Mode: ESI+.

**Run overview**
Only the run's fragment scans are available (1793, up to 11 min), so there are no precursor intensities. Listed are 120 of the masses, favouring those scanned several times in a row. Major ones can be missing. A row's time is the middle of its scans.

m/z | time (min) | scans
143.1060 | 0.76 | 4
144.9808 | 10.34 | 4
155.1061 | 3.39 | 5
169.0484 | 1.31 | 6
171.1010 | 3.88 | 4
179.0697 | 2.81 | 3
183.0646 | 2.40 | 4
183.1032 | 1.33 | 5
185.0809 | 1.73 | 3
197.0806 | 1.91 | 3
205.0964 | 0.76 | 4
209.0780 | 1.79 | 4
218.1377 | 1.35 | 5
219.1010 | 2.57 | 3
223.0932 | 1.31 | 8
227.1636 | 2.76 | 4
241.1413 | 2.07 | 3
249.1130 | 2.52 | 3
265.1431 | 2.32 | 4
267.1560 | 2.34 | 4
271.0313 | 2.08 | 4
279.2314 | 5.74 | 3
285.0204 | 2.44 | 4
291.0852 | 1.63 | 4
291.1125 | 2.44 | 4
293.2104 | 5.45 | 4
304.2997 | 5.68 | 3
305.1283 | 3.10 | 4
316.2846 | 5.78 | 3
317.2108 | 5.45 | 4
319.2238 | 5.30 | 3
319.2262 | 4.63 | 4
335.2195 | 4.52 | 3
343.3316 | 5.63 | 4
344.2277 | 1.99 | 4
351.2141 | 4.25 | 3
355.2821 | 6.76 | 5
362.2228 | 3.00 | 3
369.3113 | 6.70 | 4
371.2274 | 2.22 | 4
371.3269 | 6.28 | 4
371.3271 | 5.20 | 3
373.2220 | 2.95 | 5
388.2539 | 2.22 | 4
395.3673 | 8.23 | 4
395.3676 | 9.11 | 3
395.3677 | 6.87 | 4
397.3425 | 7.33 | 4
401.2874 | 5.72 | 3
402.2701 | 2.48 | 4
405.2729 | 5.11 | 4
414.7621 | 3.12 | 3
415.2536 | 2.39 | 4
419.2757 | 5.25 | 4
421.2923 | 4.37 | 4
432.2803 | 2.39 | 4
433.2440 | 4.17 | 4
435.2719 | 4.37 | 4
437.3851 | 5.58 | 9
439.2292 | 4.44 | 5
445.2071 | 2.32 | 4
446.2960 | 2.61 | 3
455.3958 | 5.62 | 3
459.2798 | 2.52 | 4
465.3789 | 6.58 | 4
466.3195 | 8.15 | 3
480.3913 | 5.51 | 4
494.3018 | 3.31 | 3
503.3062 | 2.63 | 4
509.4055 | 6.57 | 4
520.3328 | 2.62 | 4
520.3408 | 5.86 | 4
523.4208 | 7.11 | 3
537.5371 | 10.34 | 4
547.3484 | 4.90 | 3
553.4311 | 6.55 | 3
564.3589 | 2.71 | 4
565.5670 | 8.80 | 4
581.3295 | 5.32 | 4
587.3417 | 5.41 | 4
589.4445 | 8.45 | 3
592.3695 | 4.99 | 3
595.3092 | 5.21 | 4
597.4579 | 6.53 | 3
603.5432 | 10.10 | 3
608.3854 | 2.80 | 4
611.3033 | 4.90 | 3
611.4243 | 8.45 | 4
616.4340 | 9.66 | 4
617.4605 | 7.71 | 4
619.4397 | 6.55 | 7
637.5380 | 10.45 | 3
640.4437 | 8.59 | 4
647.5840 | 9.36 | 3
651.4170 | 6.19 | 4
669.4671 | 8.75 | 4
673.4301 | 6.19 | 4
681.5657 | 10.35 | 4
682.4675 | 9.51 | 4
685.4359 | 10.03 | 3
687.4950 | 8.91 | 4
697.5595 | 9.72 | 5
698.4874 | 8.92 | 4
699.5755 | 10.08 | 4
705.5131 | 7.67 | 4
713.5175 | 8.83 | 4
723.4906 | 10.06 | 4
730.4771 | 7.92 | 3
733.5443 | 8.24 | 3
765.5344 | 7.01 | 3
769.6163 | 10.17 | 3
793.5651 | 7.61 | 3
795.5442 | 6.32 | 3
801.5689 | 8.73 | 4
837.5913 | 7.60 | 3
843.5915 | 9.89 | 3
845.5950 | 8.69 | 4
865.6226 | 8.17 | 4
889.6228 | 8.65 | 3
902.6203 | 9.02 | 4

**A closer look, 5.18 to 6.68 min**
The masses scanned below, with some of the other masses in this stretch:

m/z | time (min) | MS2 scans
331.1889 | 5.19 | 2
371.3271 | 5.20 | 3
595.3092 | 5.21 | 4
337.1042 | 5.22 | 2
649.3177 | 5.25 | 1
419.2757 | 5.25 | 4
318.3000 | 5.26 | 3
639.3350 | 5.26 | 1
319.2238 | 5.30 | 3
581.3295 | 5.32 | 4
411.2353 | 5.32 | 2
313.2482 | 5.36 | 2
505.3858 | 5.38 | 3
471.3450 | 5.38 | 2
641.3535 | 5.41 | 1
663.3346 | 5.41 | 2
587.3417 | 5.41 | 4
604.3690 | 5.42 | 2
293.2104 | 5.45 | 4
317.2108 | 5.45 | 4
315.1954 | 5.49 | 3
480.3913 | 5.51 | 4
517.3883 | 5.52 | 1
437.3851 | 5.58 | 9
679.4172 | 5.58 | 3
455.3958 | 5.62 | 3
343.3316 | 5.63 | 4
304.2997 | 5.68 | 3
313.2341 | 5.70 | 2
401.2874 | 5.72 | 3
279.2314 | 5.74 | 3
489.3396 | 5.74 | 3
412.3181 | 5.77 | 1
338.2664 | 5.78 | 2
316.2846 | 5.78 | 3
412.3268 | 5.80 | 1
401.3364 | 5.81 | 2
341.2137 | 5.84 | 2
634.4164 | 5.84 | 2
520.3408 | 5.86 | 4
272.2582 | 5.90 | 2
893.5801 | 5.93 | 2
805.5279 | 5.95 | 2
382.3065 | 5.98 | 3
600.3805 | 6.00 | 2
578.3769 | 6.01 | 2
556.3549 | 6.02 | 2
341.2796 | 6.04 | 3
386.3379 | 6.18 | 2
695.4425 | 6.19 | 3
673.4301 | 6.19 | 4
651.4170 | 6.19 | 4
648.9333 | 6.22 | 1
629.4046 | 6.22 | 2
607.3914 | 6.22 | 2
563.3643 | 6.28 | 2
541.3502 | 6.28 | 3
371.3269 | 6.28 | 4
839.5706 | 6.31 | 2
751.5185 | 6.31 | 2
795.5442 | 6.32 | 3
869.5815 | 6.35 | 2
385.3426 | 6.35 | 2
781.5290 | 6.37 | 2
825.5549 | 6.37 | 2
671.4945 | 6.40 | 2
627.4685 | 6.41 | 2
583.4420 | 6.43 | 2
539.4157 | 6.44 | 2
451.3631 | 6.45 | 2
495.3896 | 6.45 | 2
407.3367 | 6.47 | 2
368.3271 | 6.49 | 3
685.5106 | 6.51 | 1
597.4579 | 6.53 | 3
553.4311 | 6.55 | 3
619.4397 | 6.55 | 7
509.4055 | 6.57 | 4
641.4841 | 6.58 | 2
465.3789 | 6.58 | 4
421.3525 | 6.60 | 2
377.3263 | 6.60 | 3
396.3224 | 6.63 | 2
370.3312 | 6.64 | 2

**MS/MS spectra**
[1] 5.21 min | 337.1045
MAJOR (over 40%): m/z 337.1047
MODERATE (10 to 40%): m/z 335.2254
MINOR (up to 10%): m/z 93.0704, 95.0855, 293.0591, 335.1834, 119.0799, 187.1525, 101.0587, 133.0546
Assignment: Ion formula probably C18H18NaO5+. This scan alone may not settle the call.

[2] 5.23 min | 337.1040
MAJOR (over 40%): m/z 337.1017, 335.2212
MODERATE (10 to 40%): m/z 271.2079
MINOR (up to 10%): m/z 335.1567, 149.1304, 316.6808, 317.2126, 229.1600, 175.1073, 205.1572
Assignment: Ion formula probably C18H18NaO5+. This scan alone may not settle the call.

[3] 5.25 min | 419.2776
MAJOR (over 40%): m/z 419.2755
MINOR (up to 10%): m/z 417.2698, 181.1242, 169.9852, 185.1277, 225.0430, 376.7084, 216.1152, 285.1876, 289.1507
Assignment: Ion formula probably C25H39O5+. This scan alone may not settle the call.

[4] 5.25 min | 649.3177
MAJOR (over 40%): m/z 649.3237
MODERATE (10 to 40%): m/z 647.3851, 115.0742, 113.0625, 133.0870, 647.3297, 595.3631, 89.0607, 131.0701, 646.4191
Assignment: Low-mass fragments fit 131.0701 C6H11O3+. Formula: undetermined. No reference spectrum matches.

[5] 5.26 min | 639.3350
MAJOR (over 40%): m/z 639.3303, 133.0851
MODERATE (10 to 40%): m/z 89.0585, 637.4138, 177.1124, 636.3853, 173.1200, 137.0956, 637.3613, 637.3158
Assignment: Ion formula probably C31H52NaO12+. This scan alone may not settle the call.

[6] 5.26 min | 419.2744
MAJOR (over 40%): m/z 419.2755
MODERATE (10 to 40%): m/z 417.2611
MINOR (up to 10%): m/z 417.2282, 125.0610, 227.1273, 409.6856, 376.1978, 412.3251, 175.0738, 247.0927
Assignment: Formula: undetermined. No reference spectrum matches.

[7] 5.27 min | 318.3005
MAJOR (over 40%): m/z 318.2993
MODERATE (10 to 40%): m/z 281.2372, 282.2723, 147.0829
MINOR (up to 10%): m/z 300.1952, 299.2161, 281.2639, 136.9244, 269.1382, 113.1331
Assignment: Ion formula probably C18H40NO3+.

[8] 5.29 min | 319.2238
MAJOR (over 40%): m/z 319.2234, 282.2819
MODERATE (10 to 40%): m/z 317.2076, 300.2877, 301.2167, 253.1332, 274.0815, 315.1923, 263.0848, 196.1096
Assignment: Ion formula probably C18H32NaO3+. Another ion of the same compound would help confirm this.

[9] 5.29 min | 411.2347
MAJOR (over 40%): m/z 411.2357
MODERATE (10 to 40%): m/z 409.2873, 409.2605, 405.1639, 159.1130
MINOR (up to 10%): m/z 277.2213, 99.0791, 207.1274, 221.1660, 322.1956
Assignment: The ion is C20H36NaO7+. Another ion of the same compound would help confirm this.

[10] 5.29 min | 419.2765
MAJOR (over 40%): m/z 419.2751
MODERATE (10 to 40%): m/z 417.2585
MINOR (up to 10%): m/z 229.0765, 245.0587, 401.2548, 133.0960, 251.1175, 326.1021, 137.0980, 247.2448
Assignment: Low-mass fragments fit 133.0960 C5H13N2O2+. Formula: undetermined. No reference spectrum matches.

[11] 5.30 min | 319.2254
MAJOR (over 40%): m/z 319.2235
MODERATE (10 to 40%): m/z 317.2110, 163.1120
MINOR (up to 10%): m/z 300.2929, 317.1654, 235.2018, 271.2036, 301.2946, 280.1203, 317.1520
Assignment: Formula: undetermined. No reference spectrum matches.

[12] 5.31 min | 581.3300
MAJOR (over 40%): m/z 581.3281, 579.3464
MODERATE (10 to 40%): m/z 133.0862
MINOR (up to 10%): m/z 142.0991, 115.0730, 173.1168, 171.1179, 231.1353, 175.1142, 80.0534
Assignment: Low-mass fragments fit 173.1168 C9H17O3+, 133.0862 C6H13O3+. Formula: undetermined. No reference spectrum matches.

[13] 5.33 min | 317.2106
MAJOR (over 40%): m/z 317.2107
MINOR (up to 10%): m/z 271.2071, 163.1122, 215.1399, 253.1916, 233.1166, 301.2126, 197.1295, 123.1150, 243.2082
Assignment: Ion C20H29O3+, likely [M+H]+ of C20H28O3; structure open.

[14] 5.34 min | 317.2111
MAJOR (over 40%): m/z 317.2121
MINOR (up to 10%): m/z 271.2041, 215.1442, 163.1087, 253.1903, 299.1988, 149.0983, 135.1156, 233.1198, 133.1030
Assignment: Neutral losses: H2O to 299.1988, CH2O2 to 271.2041. Low-mass fragments fit 135.1156 C10H15+. Formula: undetermined. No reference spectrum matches.

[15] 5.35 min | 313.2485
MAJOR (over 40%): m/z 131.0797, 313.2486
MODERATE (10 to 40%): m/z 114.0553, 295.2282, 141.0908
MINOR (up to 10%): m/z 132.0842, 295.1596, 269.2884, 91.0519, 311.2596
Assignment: Ion formula probably C17H33N2O3+. Much of the strong signal is not assigned to this ion.

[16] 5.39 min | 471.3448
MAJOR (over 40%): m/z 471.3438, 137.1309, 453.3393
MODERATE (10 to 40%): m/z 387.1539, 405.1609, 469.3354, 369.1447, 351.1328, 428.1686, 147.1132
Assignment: The ion is C30H47O4+. This scan alone may not settle the call. Much of the strong signal is not assigned to this ion.

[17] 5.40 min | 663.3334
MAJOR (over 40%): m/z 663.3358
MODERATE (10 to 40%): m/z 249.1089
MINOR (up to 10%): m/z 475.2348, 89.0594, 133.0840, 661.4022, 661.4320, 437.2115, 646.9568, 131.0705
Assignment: Ion formula probably C33H52NaO12+. This scan alone may not settle the call.

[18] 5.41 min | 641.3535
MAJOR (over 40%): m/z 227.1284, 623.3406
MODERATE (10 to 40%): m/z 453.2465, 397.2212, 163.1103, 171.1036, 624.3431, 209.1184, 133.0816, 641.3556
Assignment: Ion formula probably C33H53O12+. Another ion of the same compound would help confirm this.

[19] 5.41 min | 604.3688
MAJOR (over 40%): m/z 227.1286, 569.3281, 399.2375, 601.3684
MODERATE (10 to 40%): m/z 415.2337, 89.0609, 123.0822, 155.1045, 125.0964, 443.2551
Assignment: Ion formula probably C30H54NO11+. Another ion of the same compound would help confirm this.

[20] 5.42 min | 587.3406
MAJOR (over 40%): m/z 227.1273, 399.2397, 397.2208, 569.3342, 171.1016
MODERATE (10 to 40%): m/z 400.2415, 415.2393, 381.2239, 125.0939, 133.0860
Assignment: Ion formula probably C30H51O11+. This scan alone may not settle the call.

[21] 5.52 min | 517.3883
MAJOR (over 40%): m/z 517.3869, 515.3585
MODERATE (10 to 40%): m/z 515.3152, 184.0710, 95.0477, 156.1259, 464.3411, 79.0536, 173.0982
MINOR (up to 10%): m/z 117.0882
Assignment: Low-mass fragments fit 79.0536 C6H7+. Formula: undetermined. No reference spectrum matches.

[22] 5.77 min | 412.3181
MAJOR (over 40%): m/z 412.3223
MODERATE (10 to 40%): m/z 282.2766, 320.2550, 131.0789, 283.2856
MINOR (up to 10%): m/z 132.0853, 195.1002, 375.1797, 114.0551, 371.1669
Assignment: Low-mass fragments fit 114.0551 C5H8NO2+. Formula: undetermined. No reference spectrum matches.

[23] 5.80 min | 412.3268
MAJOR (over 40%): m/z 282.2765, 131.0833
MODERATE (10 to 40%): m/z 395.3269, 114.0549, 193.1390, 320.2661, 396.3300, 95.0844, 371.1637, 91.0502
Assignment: Low-mass fragments fit 114.0549 C5H8NO2+. Formula: undetermined. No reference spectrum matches.

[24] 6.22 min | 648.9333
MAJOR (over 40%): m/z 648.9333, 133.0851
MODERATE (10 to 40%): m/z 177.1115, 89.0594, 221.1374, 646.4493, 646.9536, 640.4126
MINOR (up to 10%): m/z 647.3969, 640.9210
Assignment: Low-mass fragments fit 89.0594 C4H9O2+. Formula: undetermined. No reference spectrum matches.

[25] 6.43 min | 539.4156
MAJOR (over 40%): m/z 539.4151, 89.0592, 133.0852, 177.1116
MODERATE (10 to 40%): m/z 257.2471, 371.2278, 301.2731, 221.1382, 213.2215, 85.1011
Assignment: [M+H]+ of C28H58O9; a weak lead is Octaethylene glycol monododecyl ether, CCCCCCCCCCCCOCCOCCOCCOCCOCCOCCOCCOCCO or something close to it. Class: Organooxygen compounds.
Annotated peaks: 85.1011: C6H13+; 89.0592: C4H9O2+; 133.0852: C6H13O3+; 213.2215: C14H29O+; 221.1382: C10H21O5+; 257.2471: C16H33O2+; 301.2731: C18H37O3+; 371.2278: C16H35O9+; 539.4151: C28H59O9+ precursor

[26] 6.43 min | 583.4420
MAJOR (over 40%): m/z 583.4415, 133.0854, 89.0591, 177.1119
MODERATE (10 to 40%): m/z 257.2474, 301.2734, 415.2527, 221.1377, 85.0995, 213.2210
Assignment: [M+H]+ of C30H62O10; a weak lead is Polidocanol, CCCCCCCCCCCCOCCOCCOCCOCCOCCOCCOCCOCCOCCO or something close to it. Class: Organooxygen compounds.
Annotated peaks: 89.0591: C4H9O2+; 133.0854: C6H13O3+; 213.2210: C14H29O+; 221.1377: C10H21O5+; 257.2474: C16H33O2+; 301.2734: C18H37O3+; 415.2527: C18H39O10+; 583.4415: C30H63O10+ precursor

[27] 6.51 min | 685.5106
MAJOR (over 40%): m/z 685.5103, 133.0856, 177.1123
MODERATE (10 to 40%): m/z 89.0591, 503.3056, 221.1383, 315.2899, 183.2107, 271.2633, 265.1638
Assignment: [M+H]+ of C35H72O12; a weak lead is CCCCCCCCCCCCCOCCOCCOCCOCCOCCOCCOCCOCCOCCOCCOCCO or something close to it. Class: Organooxygen compounds.
Annotated peaks: 89.0591: C4H9O2+; 133.0856: C6H13O3+; 183.2107: C13H27+; 221.1383: C10H21O5+; 265.1638: C12H25O6+; 271.2633: C17H35O2+; 503.3056: C22H47O12+; 685.5103: C35H73O12+ precursor
Chance of each structure for C35H72O12 [M+H]+: CCCCCCCCCCCCCOCCOCCOCCOCCOCCOCCOCCOCCOCCOCCOCCO, p=0.37; CC(C)CCCCCCCCCCOCCOCCOCCOCCOCCOCCOCCOCCOCCOCCOCCO, p=0.04; something else, p=0.59

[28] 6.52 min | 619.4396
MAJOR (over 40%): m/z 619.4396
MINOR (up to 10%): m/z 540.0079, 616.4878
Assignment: Ion formula probably C31H64NaO10+. Another ion of the same compound would help confirm this.

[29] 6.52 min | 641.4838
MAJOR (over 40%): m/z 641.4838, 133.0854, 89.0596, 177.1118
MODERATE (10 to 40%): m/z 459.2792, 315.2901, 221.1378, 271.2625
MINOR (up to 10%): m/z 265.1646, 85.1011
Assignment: [M+H]+ of C33H68O11; a weak lead is C13-Alcohol-10-ethoxylate, CCCCCCCCCCCCCOCCOCCOCCOCCOCCOCCOCCOCCOCCOCCO or something close to it. Class: Organooxygen compounds.
Annotated peaks: 85.1011: C6H13+; 89.0596: C4H9O2+; 133.0854: C6H13O3+; 221.1378: C10H21O5+; 265.1646: C12H25O6+; 271.2625: C17H35O2+; 459.2792: C20H43O11+; 641.4838: C33H69O11+ precursor
Chance of each structure for C33H68O11 [M+H]+: C13-Alcohol-10-ethoxylate, CCCCCCCCCCCCCOCCOCCOCCOCCOCCOCCOCCOCCOCCOCCO, p=0.34; CC(C)CCCCCCCCCCOCCOCCOCCOCCOCCOCCOCCOCCOCCOCCO, p=0.03; something else, p=0.63

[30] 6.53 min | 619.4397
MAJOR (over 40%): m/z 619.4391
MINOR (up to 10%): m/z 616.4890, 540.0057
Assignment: Ion formula probably C31H64NaO10+. Another ion of the same compound would help confirm this.

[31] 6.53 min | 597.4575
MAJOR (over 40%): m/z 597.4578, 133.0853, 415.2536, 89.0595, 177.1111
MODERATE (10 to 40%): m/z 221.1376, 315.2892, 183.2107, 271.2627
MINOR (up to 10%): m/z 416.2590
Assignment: Ion C31H65O10+, likely [M+H]+ of C31H64O10; structure open. Class: Organooxygen compounds.
Annotated peaks: 89.0595: C4H9O2+; 133.0853: C6H13O3+; 183.2107: C13H27+; 221.1376: C10H21O5+; 271.2627: C17H35O2+; 315.2892: C19H39O3+; 415.2536: C18H39O10+; 597.4578: C31H65O10+ precursor
Chance of each structure for C31H64O10 [M+H]+: CCCCCCCCCCCCCOCCOCCOCCOCCOCCOCCOCCOCCOCCO, p=0.35; CCCCCCCCCCC(C)COCCOCCOCCOCCOCCOCCOCCOCCOCCO, p=0.04; CC(C)CCCCCCCCCCOCCOCCOCCOCCOCCOCCOCCOCCOCCO, p=0.04; CCCCCCCC(CCCCC)OCCOCCOCCOCCOCCOCCOCCOCCOCCO, p=0.03; something else, p=0.54

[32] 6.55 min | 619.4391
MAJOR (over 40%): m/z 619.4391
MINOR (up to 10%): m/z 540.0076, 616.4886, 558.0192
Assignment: Comes out with scan 31, and the two masses fit one molecule, C31H64O10, as [M+H]+ there and [M+Na]+ here. So this ion is probably C31H64NaO10+.

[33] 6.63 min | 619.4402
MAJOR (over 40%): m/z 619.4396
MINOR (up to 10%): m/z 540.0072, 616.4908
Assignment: Comes out with scan 31, and together they fit one molecule, C31H64O10, as [M+H]+ there and [M+Na]+ here. The ion is then C31H64NaO10+.

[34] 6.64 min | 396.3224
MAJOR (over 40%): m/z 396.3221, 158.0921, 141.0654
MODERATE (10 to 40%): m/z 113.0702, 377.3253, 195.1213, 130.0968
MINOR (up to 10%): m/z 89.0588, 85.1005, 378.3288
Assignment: Ion formula probably C22H42N3O3+. Class: Carboxylic acids and derivatives.
Annotated peaks: 85.1005: C6H13+; 113.0702: C5H9N2O+; 130.0968: C5H12N3O+; 141.0654: C6H9N2O2+; 158.0921: C6H12N3O2+; 396.3221: C22H42N3O3+ precursor

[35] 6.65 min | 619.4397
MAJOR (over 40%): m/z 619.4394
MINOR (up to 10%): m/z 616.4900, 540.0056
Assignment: Appears at about the same time as scan 31, and the two masses fit one molecule, C31H64O10, as [M+H]+ there and [M+Na]+ here. The ion is then C31H64NaO10+.

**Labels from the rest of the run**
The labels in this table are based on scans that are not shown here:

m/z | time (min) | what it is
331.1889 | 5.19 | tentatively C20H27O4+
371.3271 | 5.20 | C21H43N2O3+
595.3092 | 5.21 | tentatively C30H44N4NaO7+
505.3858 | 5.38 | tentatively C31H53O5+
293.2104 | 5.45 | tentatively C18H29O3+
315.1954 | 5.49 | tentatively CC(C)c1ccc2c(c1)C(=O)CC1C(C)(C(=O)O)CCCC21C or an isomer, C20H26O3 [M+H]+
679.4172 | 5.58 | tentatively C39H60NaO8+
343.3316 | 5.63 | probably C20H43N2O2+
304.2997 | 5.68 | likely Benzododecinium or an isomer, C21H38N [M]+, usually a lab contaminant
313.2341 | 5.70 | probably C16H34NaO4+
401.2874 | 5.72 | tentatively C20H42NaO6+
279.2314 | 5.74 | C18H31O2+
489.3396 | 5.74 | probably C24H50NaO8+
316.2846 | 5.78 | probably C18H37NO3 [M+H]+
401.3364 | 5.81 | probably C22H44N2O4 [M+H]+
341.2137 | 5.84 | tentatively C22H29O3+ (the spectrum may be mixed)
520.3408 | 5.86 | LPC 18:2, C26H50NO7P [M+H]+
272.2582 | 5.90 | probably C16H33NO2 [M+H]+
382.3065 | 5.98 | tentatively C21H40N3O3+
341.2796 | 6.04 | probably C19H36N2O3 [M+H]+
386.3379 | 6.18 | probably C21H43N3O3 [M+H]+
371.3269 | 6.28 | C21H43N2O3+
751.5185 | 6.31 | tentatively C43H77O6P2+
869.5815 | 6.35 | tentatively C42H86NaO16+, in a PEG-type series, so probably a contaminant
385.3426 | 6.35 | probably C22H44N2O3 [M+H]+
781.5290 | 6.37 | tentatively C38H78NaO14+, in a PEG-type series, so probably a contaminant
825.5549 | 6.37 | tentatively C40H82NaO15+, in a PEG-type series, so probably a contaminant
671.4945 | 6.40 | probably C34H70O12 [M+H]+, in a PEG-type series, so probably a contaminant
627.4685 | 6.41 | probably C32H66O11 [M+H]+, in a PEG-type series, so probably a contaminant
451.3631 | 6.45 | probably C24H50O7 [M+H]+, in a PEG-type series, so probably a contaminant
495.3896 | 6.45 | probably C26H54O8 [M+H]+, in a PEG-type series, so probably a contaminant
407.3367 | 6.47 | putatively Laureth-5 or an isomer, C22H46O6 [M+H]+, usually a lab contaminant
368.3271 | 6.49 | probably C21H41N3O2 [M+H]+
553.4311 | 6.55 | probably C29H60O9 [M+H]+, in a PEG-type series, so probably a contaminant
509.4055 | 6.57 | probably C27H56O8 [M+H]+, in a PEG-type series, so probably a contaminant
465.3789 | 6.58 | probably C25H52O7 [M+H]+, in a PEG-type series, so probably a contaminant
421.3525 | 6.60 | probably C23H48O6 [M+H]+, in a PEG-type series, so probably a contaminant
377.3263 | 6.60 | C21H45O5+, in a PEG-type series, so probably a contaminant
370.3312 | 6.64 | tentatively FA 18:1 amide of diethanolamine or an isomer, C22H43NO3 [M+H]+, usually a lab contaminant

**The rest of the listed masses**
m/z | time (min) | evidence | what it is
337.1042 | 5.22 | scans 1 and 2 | tentatively C18H18NaO5+
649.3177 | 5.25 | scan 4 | no label
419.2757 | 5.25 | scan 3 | tentatively C25H39O5+
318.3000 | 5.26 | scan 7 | tentatively C18H40NO3+
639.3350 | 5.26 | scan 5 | tentatively C31H52NaO12+
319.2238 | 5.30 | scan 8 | tentatively C18H32NaO3+
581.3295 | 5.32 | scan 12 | no label
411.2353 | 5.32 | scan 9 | probably C20H36NaO7+
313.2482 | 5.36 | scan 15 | tentatively C17H33N2O3+ (the spectrum may be mixed)
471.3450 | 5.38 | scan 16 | probably C30H47O4+ (the spectrum may be mixed)
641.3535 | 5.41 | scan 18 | tentatively C33H53O12+
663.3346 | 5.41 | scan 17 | tentatively C33H52NaO12+
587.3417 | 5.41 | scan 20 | tentatively C30H51O11+
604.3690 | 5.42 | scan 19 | tentatively C30H54NO11+
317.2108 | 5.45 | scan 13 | probably C20H28O3 [M+H]+
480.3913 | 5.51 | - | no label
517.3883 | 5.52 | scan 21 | no label
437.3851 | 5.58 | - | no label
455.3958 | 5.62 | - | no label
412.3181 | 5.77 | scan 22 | no label
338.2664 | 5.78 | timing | probably [M+Na]+ of the molecule that gives 316.2846 (C18H37NO3)
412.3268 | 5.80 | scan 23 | no label
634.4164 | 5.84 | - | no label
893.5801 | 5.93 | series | likely a PEG-type polymer or detergent, in a series 44.026 Da apart in neutral mass
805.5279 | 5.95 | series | likely a PEG-type polymer or detergent, in a series 44.026 Da apart in neutral mass
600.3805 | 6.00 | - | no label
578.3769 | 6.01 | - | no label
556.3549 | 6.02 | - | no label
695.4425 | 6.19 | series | likely a PEG-type polymer or detergent, in a series 44.026 Da apart in neutral mass
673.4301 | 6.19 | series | likely a PEG-type polymer or detergent, in a series 44.026 Da apart in neutral mass
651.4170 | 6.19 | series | likely a PEG-type polymer or detergent, in a series 44.026 Da apart in neutral mass
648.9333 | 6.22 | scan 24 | no label
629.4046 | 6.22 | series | likely a PEG-type polymer or detergent, in a series 44.026 Da apart in neutral mass
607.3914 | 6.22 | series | likely a PEG-type polymer or detergent, in a series 44.026 Da apart in neutral mass
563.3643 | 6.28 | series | likely a PEG-type polymer or detergent, in a series 44.026 Da apart in neutral mass
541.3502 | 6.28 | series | likely a PEG-type polymer or detergent, in a series 44.026 Da apart in neutral mass
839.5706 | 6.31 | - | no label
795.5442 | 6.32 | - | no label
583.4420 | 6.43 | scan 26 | tentatively Polidocanol or an isomer, C30H62O10 [M+H]+, usually a lab contaminant
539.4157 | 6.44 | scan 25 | tentatively Octaethylene glycol monododecyl ether or an isomer, C28H58O9 [M+H]+, usually a lab contaminant
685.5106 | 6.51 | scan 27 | tentatively CCCCCCCCCCCCCOCCOCCOCCOCCOCCOCCOCCOCCOCCOCCOCCO or an isomer, C35H72O12 [M+H]+, usually a lab contaminant
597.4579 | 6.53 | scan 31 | probably C31H64O10 [M+H]+, in a PEG-type series, so probably a contaminant
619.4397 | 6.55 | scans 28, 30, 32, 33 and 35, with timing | probably [M+Na]+ of the molecule that gives 597.4579 (C31H64O10), in a PEG-type series, so probably a contaminant
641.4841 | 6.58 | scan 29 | tentatively C13-Alcohol-10-ethoxylate or an isomer, C33H68O11 [M+H]+, usually a lab contaminant
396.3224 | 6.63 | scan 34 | tentatively C22H42N3O3+

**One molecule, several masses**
- At 5.78 min, 2 masses probably come from one molecule, C18H37NO3: 316.2846 [M+H]+ and 338.2664 [M+Na]+.
- At 6.53 min, 2 masses probably come from one molecule, C31H64O10, in a PEG-type series, so probably a contaminant: 597.4579 [M+H]+ and 619.4397 [M+Na]+.